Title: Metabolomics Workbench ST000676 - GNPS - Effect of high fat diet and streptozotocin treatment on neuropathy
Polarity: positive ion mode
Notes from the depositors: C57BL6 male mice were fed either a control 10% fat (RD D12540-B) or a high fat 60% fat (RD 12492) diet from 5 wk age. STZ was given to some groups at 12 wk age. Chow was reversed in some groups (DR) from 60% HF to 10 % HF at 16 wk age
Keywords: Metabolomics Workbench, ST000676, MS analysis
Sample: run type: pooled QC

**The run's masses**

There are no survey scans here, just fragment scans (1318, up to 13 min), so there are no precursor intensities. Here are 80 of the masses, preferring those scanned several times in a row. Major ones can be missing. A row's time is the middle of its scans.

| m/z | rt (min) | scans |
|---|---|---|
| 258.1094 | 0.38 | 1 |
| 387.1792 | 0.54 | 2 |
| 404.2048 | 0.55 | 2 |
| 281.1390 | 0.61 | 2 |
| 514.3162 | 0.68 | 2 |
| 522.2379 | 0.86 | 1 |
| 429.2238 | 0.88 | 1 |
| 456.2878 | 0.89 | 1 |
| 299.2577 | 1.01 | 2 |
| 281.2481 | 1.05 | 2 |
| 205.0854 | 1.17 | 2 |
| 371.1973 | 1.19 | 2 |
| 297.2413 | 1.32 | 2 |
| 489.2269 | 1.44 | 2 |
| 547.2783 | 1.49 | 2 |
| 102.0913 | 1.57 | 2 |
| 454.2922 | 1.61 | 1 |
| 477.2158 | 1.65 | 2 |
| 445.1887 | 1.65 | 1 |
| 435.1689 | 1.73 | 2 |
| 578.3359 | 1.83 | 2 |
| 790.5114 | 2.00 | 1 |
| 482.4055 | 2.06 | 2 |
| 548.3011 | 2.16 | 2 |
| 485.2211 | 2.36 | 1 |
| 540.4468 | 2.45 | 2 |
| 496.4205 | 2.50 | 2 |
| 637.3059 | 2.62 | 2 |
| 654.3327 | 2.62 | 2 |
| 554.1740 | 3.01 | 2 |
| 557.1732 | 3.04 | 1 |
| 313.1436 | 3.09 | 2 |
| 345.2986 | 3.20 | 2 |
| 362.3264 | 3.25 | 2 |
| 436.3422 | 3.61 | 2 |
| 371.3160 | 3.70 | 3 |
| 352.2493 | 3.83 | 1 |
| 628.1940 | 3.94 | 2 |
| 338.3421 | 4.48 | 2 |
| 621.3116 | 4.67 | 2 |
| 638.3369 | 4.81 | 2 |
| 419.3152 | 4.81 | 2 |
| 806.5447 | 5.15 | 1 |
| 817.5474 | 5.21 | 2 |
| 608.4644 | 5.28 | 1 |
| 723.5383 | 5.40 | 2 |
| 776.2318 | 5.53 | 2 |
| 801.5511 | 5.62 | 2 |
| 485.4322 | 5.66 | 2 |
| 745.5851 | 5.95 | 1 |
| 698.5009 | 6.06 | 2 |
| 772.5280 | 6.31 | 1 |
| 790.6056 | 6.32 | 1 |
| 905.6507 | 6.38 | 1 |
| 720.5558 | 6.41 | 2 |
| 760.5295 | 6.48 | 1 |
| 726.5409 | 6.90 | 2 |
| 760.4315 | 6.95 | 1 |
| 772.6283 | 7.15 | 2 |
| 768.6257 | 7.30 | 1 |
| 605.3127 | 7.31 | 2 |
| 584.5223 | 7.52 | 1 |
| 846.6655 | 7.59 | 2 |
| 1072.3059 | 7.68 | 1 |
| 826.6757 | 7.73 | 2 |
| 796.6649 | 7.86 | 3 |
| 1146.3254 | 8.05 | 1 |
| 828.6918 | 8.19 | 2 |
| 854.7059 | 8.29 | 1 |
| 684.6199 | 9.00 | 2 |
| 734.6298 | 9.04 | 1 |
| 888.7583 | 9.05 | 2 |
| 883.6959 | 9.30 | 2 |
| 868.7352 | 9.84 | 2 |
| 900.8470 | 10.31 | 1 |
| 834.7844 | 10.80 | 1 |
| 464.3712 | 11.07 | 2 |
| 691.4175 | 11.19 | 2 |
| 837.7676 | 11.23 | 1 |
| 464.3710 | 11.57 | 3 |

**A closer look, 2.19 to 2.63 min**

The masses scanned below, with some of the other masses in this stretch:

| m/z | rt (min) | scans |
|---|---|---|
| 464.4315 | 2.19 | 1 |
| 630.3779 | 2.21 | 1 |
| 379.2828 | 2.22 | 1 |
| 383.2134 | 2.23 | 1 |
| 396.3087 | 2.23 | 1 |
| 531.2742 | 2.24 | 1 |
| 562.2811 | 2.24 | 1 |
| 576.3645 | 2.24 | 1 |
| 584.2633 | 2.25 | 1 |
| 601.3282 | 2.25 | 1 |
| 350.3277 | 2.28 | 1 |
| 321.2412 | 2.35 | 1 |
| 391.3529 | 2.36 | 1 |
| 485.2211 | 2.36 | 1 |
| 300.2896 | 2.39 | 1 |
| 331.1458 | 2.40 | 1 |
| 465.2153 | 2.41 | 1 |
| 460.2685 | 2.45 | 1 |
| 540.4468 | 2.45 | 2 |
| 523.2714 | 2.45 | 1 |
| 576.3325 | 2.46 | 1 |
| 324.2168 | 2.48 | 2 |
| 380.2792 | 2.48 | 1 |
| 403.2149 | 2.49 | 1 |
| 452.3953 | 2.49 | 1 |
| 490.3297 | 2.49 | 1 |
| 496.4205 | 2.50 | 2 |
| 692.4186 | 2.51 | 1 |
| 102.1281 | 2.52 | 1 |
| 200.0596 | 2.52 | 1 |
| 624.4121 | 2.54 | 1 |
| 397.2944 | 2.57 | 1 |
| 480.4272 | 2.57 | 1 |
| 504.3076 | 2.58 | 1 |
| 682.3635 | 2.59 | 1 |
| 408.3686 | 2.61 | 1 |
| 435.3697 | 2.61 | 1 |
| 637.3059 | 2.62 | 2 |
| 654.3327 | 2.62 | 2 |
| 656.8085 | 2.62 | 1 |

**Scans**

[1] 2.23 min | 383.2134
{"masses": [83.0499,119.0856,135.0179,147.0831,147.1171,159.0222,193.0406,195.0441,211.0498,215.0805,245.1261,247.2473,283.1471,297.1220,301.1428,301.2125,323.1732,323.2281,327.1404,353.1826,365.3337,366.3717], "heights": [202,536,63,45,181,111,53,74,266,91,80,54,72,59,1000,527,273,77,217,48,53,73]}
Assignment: By mass alone: 147.1171 C11H15+, 119.0856 C9H11+, 83.0499 C5H7O+. No formula scored well. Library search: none.

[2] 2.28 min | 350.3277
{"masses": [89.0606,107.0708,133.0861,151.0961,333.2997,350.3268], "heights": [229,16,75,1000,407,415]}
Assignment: Tentatively 2-[2-(2-tridecoxyethoxy)ethoxy]ethanol, CCCCCCCCCCCCCOCCOCCOCCO or a related isomer (C19H40O4, [M+NH4]+). (p = 0.51). Class: Organooxygen compounds.
Fragment ions: 350.3268 = precursor | 333.2997 = C19H41O4+ loss of NH3 | 151.0961 = C6H15O4+ loss of C13H29N

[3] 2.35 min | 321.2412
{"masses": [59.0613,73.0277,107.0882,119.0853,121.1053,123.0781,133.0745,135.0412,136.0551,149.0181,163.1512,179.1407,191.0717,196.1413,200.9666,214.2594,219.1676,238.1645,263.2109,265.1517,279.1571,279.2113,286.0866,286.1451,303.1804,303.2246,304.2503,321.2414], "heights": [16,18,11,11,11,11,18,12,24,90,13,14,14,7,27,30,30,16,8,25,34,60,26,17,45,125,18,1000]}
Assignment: By mass alone: 119.0853 C9H11+, 73.0277 C3H5O2+, 59.0613 C2H7N2+. No formula scored well. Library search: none.

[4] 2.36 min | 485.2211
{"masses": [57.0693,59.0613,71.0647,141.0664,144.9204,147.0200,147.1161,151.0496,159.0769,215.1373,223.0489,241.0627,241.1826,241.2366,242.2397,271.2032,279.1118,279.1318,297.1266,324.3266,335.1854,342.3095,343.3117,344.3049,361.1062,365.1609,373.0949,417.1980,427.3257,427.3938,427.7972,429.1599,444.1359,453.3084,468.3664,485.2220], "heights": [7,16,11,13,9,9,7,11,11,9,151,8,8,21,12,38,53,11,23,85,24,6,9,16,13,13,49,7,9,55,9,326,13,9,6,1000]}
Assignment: Precursor loses C4H8 to 429.1599. By mass alone: 59.0613 C2H7N2+. No formula scored well. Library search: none.

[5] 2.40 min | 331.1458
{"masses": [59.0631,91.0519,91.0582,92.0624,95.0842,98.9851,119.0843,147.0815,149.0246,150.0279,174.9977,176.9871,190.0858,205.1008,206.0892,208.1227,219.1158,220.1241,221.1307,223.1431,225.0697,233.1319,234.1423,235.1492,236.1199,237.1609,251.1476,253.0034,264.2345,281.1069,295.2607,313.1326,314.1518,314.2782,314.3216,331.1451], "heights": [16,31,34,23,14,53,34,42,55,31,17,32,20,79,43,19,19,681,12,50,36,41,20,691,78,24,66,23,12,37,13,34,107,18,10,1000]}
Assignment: Tentative formulas, best first: C18H20FN2O3+ 0.45; C18H23N2O2S+ 0.09. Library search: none.

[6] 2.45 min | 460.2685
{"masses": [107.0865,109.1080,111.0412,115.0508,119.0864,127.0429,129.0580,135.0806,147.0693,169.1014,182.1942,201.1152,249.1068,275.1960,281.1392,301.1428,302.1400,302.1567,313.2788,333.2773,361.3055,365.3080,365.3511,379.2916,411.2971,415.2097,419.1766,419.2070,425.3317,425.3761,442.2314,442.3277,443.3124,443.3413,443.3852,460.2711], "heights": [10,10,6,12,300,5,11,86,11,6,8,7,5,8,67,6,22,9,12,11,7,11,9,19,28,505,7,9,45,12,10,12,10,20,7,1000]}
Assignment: Precursor loses C2H7N to 415.2097. By mass alone: 135.0806 C9H11O+. No formula scored well. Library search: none.

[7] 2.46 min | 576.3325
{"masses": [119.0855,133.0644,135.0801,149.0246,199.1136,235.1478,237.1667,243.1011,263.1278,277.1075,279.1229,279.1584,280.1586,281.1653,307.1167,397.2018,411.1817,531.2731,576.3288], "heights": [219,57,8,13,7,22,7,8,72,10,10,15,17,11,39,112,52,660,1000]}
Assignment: Precursor loses C2H7N to 531.2731. By mass alone: 119.0855 C9H11+. Tentative formulas, best first: C30H51NNaO6S+ 0.12. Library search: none.

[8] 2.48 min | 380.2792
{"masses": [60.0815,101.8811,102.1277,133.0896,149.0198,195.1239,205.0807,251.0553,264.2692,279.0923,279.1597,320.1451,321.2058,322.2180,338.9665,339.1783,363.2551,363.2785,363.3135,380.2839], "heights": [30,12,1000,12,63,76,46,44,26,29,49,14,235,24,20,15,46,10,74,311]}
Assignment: Precursor loses C3H9N to 321.2058. Tentative formulas, best first: C22H38NO4+ 0.83. Under C22H38NO4+: assigned ions: 321.2058 C19H29O4+, 279.1597 C16H23O4+, 102.1277 C6H16N+. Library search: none.

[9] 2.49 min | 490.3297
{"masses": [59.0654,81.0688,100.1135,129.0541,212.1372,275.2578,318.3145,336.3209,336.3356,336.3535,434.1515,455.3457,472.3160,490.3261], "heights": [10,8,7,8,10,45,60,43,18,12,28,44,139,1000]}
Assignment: Best ion formula, uncertain: C25H49NO6P+. This scan alone may not settle the call. (p = 0.71).
Fragment ions: 490.3261 = precursor | 472.3160 = C25H47NO5P+ loss of H2O | 318.3145 = C22H40N+ loss of C3H9O6P | 275.2578 = C16H35O3+ | 129.0541 = C6H9O3+ | 81.0688 = C6H9+

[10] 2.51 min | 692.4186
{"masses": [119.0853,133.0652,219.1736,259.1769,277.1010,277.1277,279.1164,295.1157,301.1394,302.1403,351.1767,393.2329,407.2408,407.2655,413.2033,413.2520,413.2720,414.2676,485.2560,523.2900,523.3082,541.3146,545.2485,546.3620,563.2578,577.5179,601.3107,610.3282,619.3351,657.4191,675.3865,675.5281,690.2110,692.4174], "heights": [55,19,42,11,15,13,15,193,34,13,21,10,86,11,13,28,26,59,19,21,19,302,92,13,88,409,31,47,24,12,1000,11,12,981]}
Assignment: Best ion formula, uncertain: C40H60NaO8+. What was isolated is the M+1 isotope of that ion. (p = 0.57)

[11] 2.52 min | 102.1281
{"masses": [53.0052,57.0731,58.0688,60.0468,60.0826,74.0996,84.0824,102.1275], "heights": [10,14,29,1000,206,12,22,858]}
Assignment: Best ion formula, uncertain: C6H16N+.

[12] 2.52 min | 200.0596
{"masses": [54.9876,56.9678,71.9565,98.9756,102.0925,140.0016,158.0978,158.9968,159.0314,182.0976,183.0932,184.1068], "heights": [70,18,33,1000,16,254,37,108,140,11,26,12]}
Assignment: Likely calcium adduct ion: CaC7H14NO3+. (p = 0.58)

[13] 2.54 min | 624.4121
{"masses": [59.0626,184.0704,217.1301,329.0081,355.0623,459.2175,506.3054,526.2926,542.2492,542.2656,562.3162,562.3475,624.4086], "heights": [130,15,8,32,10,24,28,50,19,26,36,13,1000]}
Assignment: Best ion formula, uncertain: C31H61NO9P+. What was isolated is the M+2 isotope of that ion.

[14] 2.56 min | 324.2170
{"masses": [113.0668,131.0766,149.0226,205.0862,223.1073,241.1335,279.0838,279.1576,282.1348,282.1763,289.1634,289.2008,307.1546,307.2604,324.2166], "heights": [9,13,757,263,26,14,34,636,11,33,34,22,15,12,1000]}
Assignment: Ion formula C18H30NO4+; adduct and structure open. This scan alone may not settle the call. (p = 0.96).
Fragment ions: 324.2166 = precursor | 279.1576 = C16H23O4+ loss of C2H7N | 149.0226 = C8H5O3+

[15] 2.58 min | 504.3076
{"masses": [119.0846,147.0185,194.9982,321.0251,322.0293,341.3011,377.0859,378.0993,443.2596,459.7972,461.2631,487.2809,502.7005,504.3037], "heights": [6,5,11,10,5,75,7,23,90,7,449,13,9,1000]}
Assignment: A weak lead: LPE 18:0, C23H48NO7P, [M+Na]+. This scan alone may not settle the call. (p = 0.54).
Fragment ions: 504.3037 = precursor | 461.2631 = C21H43NaO7P+ loss of C2H5N

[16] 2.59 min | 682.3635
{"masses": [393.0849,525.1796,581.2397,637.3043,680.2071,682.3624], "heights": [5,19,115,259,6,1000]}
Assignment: Precursor loses C2H7N to 637.3043. Tentative formulas, best first: C31H56NO15+ 0.49. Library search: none.

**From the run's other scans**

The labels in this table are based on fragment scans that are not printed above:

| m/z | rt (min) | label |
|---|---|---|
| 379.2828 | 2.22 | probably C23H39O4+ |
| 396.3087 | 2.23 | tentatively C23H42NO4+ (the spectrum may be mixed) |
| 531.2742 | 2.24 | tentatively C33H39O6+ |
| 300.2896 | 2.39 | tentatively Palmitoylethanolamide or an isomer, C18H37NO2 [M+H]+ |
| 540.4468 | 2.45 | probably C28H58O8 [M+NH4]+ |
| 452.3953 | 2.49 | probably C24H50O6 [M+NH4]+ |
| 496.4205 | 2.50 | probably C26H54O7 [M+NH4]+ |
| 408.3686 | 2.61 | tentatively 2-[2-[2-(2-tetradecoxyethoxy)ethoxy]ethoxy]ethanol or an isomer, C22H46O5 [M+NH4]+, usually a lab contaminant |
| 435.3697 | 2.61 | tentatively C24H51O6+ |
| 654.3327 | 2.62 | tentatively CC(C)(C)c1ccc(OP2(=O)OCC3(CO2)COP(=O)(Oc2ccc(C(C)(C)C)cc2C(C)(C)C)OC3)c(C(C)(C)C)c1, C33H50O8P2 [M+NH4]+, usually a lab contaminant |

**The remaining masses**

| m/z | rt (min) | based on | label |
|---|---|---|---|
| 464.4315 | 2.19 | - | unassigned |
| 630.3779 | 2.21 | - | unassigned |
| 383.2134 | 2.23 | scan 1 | unassigned |
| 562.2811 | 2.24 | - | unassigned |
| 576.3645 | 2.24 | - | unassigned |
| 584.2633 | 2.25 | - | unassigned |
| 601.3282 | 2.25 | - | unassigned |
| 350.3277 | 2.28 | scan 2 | tentatively 2-[2-(2-tridecoxyethoxy)ethoxy]ethanol or an isomer, C19H40O4 [M+NH4]+, usually a lab contaminant |
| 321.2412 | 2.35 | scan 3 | unassigned |
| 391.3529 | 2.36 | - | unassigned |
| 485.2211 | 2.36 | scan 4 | unassigned |
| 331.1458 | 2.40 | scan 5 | unassigned |
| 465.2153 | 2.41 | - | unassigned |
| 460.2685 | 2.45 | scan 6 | unassigned |
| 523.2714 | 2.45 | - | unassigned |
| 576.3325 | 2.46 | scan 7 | unassigned |
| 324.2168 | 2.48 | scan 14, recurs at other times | probably C18H30NO4+ (perhaps background, or a peak's tail) |
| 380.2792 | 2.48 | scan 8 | unassigned |
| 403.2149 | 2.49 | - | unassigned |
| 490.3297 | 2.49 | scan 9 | tentatively C25H49NO6P+ |
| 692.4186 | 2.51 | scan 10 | perhaps an isotope peak of C40H60NaO8+ |
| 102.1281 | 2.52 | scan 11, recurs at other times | tentatively C6H16N+ (perhaps background, or a peak's tail) |
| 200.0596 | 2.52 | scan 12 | probably a calcium adduct ion |
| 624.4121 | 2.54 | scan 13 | perhaps an isotope peak of C31H61NO9P+ |
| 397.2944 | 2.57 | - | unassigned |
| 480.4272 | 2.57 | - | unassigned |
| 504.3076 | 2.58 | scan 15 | tentatively LPE 18:0, C23H48NO7P [M+Na]+ |
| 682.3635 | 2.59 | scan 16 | unassigned |
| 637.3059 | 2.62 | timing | probably [M+H]+ of the molecule that gives 654.3327 (C33H50O8P2), usually a lab contaminant |
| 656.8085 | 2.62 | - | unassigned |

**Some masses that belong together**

- At 2.62 min, 2 masses probably come from one molecule, tentatively CC(C)(C)c1ccc(OP2(=O)OCC3(CO2)COP(=O)(Oc2ccc(C(C)(C)C)cc2C(C)(C)C)OC3)c(C(C)(C)C)c1 (C33H50O8P2), usually a lab contaminant: 654.3327 [M+NH4]+ and 637.3059 [M+H]+.